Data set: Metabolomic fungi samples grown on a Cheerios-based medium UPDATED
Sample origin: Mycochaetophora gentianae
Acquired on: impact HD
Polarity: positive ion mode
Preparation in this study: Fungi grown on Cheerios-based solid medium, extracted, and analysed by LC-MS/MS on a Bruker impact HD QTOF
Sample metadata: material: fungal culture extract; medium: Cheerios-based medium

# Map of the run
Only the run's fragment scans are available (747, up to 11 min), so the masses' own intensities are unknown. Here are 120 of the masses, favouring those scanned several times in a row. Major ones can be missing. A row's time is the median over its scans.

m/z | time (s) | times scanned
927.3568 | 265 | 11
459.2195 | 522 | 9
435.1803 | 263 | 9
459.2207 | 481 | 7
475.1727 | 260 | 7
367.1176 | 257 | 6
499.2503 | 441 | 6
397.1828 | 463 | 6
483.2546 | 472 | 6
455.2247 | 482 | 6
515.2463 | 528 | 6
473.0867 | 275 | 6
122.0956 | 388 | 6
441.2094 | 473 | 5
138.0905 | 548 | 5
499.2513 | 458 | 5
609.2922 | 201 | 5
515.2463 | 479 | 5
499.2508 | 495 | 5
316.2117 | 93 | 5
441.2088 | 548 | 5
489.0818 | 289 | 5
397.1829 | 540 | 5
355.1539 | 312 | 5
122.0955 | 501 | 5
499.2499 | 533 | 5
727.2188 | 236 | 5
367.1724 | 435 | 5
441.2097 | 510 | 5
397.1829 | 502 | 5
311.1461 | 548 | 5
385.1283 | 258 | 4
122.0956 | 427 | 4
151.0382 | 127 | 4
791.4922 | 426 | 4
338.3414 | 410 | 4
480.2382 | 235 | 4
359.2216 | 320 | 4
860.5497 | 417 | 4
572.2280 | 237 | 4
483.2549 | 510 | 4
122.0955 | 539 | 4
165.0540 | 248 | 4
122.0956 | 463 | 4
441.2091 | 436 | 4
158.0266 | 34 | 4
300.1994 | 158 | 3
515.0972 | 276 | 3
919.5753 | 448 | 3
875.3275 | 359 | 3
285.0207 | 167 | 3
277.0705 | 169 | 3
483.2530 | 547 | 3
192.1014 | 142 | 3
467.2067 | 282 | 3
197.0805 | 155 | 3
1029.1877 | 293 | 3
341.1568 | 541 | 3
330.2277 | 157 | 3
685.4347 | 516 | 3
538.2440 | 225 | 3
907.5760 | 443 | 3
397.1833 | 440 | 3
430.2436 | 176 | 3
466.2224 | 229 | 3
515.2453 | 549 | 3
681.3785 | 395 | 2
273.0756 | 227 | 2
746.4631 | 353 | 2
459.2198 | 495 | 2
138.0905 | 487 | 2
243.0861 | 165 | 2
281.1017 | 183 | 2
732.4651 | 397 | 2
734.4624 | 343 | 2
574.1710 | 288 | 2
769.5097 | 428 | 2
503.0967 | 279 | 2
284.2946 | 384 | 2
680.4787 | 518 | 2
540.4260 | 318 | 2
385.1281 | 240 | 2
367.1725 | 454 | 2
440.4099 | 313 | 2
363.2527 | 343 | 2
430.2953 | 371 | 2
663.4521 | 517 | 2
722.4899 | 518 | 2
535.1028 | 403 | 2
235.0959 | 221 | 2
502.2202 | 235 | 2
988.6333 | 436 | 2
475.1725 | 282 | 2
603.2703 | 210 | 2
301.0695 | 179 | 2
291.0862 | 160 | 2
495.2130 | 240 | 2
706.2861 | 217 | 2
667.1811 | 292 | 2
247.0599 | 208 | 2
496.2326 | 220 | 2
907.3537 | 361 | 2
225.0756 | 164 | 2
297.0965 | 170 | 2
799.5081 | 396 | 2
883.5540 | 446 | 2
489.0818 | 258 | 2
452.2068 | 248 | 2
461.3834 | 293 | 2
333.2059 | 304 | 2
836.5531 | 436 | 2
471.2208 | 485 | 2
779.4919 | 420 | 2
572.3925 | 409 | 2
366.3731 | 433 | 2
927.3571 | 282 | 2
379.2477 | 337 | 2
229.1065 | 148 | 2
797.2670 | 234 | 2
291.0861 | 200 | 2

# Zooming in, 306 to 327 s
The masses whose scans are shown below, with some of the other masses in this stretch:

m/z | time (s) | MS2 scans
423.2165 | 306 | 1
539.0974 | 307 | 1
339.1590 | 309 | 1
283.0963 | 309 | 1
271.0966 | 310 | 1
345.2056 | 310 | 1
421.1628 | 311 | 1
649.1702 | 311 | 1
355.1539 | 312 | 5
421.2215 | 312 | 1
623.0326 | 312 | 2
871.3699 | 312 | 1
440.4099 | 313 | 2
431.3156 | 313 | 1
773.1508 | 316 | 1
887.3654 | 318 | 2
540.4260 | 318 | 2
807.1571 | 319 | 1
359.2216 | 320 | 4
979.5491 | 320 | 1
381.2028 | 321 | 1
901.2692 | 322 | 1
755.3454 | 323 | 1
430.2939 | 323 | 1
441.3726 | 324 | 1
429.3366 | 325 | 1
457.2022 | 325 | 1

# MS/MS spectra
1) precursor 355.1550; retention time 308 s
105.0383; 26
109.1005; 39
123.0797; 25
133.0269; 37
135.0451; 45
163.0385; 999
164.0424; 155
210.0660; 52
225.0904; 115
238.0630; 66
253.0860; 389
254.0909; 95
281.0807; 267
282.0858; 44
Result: Likely formula C21H22O5 ([M+H]+, ion C21H23O5+).
Annotated peaks:
163.0385 = C9H7O3+
225.0904 = C15H13O2+
253.0860 = C16H13O3+
281.0807 = C17H13O4+ loss of C4H10O

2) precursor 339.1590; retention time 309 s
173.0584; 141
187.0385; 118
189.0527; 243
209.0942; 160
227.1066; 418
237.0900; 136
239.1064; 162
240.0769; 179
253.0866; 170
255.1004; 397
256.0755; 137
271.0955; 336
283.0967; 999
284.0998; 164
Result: Likely formula C21H22O4 ([M+H]+, ion C21H23O4+).
Annotated peaks:
173.0584 = C11H9O2+
187.0385 = C11H7O3+
227.1066 = C15H15O2+
237.0900 = C16H13O2+
239.1064 = C16H15O2+
240.0769 = C15H12O3+•
255.1004 = C16H15O3+ loss of C5H8O
271.0955 = C16H15O4+ loss of C5H8
283.0967 = C17H15O4+ loss of C4H8

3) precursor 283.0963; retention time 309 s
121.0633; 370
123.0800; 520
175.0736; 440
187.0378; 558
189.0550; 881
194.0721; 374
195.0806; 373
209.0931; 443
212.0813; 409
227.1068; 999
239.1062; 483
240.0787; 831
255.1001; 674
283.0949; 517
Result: Likely formula C17H14O4 ([M+H]+, ion C17H15O4+).

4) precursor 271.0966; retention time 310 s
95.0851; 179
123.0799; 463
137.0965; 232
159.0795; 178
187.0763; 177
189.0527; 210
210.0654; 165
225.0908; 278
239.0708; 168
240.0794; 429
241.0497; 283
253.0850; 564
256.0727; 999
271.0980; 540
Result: Precursor loses H2O to 253.0850, CH4O to 239.0708, CH2O2 to 225.0908.

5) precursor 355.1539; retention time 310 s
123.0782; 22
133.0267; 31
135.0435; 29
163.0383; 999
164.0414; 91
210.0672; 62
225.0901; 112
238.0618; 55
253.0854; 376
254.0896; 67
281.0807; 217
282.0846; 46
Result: Likely formula C21H22O5 ([M+H]+, ion C21H23O5+).
Annotated peaks:
163.0383 = C9H7O3+
225.0901 = C15H13O2+
253.0854 = C16H13O3+
281.0807 = C17H13O4+ loss of C4H10O

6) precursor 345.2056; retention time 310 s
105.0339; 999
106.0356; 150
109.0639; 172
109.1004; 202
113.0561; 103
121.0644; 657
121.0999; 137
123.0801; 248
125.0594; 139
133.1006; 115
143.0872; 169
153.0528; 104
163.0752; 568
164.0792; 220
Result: Ion formula C21H29O4+; adduct and structure open.
Annotated peaks:
105.0339 = C7H5O+
109.0639 = C7H9O+
109.1004 = C8H13+
121.0644 = C8H9O+
121.0999 = C9H13+
125.0594 = C7H9O2+
133.1006 = C10H13+
163.0752 = C10H11O2+

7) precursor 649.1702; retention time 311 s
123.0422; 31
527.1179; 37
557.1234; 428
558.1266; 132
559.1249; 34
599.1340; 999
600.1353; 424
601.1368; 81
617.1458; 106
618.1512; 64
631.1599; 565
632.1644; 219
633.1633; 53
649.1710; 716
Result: Precursor loses H2O to 631.1599. Tentative formulas, best first: C26H32ClF2N4O11+, score 0.50.

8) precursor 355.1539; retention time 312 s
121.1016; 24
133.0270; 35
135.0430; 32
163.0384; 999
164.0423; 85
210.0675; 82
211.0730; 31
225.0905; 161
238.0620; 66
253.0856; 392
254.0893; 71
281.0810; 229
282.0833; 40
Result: Likely formula C21H22O5 ([M+H]+, ion C21H23O5+).
Annotated peaks:
163.0384 = C9H7O3+
225.0905 = C15H13O2+
253.0856 = C16H13O3+
281.0810 = C17H13O4+ loss of C4H10O

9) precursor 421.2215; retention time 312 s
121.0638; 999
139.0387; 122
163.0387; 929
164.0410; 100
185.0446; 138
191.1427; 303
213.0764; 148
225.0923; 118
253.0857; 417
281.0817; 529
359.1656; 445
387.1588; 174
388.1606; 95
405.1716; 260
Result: Best ion formula, uncertain: C23H33O7+.
Annotated peaks:
121.0638 = C8H9O+
139.0387 = C7H7O3+
163.0387 = C9H7O3+
185.0446 = C8H9O5+
191.1427 = C13H19O+
Possible structures for C23H32O7 [M+H]+ (probability):
0.10 C=CCOC1C(O)C(O)C(OCc2ccc(OC)cc2)C2OC3(CCCCC3)OC12
0.90 not listed

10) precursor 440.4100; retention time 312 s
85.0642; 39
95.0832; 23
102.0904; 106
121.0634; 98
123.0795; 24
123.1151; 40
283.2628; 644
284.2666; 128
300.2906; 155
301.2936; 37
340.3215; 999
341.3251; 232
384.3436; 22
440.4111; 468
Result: Best ion formula, uncertain: C27H54NO3+. A better scan would help confirm this.
Annotated peaks:
102.0904 = C5H12NO+
121.0634 = C8H9O+
283.2628 = C18H35O2+
340.3215 = C21H42NO2+
440.4111 = C27H54NO3+ (precursor)

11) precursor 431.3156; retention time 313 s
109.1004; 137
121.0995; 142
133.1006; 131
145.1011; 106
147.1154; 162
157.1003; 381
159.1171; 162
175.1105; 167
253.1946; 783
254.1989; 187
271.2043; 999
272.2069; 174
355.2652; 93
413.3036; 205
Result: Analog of diosgenin (CC1CCC2(OC1)OC1CC3C4CC=C5CC(O)CCC5(C)C4CCC3(C)C1C2C); mass difference +15.9949, +O. Ion C27H43O4+, neutral C27H42O4. Reads as an extra oxygen (hydroxylated or oxidized form). The formula is firmer than the structure.
Annotated peaks:
109.1004 = C8H13+
133.1006 = C10H13+
145.1011 = C11H13+
147.1154 = C11H15+
157.1003 = C12H13+
159.1171 = C12H15+
175.1105 = C12H15O+
253.1946 = C19H25+
271.2043 = C19H27O+

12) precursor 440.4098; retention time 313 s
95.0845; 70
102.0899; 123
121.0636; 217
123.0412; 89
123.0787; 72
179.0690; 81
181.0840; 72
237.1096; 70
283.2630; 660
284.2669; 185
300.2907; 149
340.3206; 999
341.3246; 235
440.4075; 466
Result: Best ion formula, uncertain: C27H54NO3+. A better scan would help confirm this.
Annotated peaks:
95.0845 = C7H11+
121.0636 = C8H9O+
283.2630 = C18H35O2+
340.3206 = C21H42NO2+
440.4075 = C27H54NO3+ (precursor)

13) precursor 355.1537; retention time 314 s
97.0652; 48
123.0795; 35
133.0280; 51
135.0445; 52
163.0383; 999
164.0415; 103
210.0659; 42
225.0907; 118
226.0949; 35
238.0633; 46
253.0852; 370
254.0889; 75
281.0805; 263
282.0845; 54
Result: Likely formula C21H22O5 ([M+H]+, ion C21H23O5+).
Annotated peaks:
97.0652 = C6H9O+
133.0280 = C8H5O2+
135.0445 = C8H7O2+
163.0383 = C9H7O3+
225.0907 = C15H13O2+
253.0852 = C16H13O3+
281.0805 = C17H13O4+ loss of C4H10O

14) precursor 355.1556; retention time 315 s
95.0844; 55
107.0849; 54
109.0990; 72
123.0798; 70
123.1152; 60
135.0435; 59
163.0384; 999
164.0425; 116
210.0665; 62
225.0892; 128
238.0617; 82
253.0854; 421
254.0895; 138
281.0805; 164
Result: Likely formula C21H22O5 ([M+H]+, ion C21H23O5+).
Annotated peaks:
95.0844 = C7H11+
107.0849 = C8H11+
135.0435 = C8H7O2+
163.0384 = C9H7O3+
225.0892 = C15H13O2+
253.0854 = C16H13O3+
281.0805 = C17H13O4+ loss of C4H10O

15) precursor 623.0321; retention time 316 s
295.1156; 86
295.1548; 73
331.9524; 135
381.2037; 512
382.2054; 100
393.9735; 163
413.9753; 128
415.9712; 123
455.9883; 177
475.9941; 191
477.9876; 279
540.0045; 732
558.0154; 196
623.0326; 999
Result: Unknown.

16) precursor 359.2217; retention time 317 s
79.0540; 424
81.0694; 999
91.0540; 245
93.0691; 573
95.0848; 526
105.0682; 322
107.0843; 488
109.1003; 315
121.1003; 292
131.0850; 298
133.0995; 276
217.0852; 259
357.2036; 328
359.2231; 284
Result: Ion formula C22H31O4+; adduct and structure open.
Annotated peaks:
79.0540 = C6H7+
81.0694 = C6H9+
91.0540 = C7H7+
93.0691 = C7H9+
95.0848 = C7H11+
107.0843 = C8H11+
109.1003 = C8H13+
121.1003 = C9H13+
131.0850 = C10H11+
217.0852 = C13H13O3+
359.2231 = C22H31O4+ (precursor)

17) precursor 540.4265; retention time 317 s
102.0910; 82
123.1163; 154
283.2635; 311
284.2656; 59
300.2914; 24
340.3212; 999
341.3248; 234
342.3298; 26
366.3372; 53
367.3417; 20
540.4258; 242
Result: Likely formula C31H57NO6 ([M+H]+, ion C31H58NO6+). Likely class: Fatty Acyls.
Annotated peaks:
102.0910 = C5H12NO+
123.1163 = C9H15+
283.2635 = C18H35O2+
340.3212 = C21H42NO2+
540.4258 = C31H58NO6+ (precursor)
Possible structures for C31H57NO6 [M+H]+ (probability):
0.23 CCCCCCCCCCCCCCCC(=O)OCCN1C(C)(C)CC(OC(=O)CCC(=O)O)CC1(C)C (in silico)
0.77 not listed

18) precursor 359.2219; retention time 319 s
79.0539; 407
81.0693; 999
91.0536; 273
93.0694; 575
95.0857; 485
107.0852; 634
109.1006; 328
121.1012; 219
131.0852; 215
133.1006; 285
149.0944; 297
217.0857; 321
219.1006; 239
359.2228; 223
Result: Ion formula C22H31O4+; adduct and structure open.
Annotated peaks:
79.0539 = C6H7+
81.0693 = C6H9+
91.0536 = C7H7+
93.0694 = C7H9+
95.0857 = C7H11+
107.0852 = C8H11+
109.1006 = C8H13+
121.1012 = C9H13+
131.0852 = C10H11+
133.1006 = C10H13+
217.0857 = C13H13O3+
219.1006 = C13H15O3+
359.2228 = C22H31O4+ (precursor)

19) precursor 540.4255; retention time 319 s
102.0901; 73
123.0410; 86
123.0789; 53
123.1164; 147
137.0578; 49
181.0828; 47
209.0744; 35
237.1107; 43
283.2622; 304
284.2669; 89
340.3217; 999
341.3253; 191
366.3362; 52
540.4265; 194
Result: Best ion formula, uncertain: C31H58NO6+. A better scan would help confirm this.

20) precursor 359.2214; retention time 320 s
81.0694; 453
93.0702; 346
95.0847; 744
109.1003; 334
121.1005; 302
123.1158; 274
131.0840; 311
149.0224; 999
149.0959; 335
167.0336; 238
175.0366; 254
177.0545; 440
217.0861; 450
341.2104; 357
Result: Likely formula C22H30O4 ([M+H]+, ion C22H31O4+).
Annotated peaks:
81.0694 = C6H9+
93.0702 = C7H9+
95.0847 = C7H11+
109.1003 = C8H13+
121.1005 = C9H13+
123.1158 = C9H15+
149.0224 = C8H5O3+
149.0959 = C10H13O+
167.0336 = C8H7O4+
177.0545 = C10H9O3+
217.0861 = C13H13O3+
341.2104 = C22H29O3+ loss of H2O

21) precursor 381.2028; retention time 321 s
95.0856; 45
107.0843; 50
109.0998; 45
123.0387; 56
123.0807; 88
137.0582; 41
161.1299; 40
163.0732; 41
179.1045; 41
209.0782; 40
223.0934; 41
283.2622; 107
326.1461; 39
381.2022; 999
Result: Comes out with scan 20, and the two masses fit one molecule, C22H30O4, as [M+H]+ there and [M+Na]+ here. That would make the ion C22H30NaO4+.

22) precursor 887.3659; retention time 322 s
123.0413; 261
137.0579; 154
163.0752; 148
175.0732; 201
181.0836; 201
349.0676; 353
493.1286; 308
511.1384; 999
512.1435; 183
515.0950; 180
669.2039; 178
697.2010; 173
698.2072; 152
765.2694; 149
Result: Not annotated.

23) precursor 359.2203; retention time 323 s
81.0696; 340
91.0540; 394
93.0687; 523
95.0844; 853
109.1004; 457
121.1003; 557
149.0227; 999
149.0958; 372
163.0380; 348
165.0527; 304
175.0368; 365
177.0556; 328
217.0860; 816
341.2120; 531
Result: Likely formula C22H30O4 ([M+H]+, ion C22H31O4+).
Annotated peaks:
81.0696 = C6H9+
91.0540 = C7H7+
93.0687 = C7H9+
95.0844 = C7H11+
109.1004 = C8H13+
121.1003 = C9H13+
149.0227 = C8H5O3+
149.0958 = C10H13O+
163.0380 = C9H7O3+
217.0860 = C13H13O3+

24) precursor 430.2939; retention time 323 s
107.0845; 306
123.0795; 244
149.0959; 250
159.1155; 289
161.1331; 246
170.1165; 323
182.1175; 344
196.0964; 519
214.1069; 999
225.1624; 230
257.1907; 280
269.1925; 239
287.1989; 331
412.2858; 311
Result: Ion formula C26H40NO4+; adduct and structure open.
Annotated peaks:
107.0845 = C8H11+
149.0959 = C10H13O+
159.1155 = C12H15+
170.1165 = C9H16NO2+
182.1175 = C10H16NO2+
196.0964 = C10H14NO3+
214.1069 = C10H16NO4+
225.1624 = C17H21+
287.1989 = C19H27O2+

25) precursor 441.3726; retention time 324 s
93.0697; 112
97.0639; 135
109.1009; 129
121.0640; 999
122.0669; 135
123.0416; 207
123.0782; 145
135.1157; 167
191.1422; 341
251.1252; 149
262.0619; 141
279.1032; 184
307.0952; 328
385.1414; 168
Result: Ion formula C30H49O2+; adduct and structure open.
Annotated peaks:
93.0697 = C7H9+
97.0639 = C6H9O+
109.1009 = C8H13+
121.0640 = C8H9O+
135.1157 = C10H15+
191.1422 = C13H19O+

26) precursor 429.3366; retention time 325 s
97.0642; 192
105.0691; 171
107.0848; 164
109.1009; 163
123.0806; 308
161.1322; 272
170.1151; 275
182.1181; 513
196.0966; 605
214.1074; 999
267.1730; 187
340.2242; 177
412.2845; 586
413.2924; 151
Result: Best ion formula, uncertain: C28H45O3+. Much of the strong signal is not assigned to this ion.

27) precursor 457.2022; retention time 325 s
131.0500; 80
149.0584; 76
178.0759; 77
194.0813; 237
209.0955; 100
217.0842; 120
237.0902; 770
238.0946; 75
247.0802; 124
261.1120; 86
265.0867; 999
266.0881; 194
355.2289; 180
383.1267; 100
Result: No confident match or formula.

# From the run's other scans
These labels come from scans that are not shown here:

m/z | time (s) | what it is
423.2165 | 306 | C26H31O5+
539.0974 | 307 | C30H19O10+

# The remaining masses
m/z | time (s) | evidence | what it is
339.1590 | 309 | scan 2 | probably C21H22O4 [M+H]+
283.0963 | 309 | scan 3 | probably C17H14O4 [M+H]+
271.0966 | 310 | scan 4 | unlabelled
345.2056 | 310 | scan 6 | C21H29O4+
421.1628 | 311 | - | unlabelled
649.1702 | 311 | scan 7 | unlabelled
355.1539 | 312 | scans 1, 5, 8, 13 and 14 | probably C21H22O5 [M+H]+
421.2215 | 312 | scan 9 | tentatively C23H33O7+
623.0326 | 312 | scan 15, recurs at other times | unlabelled (perhaps background, or a peak's tail)
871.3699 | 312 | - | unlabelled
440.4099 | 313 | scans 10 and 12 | tentatively C27H54NO3+
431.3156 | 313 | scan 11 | C27H43O4+
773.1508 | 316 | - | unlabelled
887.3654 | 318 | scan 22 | unlabelled
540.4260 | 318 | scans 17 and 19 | probably C31H57NO6 [M+H]+
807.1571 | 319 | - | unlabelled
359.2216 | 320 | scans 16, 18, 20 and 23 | probably C22H30O4 [M+H]+
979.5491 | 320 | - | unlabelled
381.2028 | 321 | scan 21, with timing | probably [M+Na]+ of the molecule that gives 359.2216 (C22H30O4)
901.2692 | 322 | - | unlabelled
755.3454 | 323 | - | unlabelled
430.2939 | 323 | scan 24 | C26H40NO4+
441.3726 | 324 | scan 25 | C30H49O2+
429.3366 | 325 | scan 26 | tentatively C28H45O3+ (the spectrum may be mixed)
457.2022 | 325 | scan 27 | unlabelled

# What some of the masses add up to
- At 320 s, 2 masses probably come from one molecule, C22H30O4: 359.2216 [M+H]+ and 381.2028 [M+Na]+.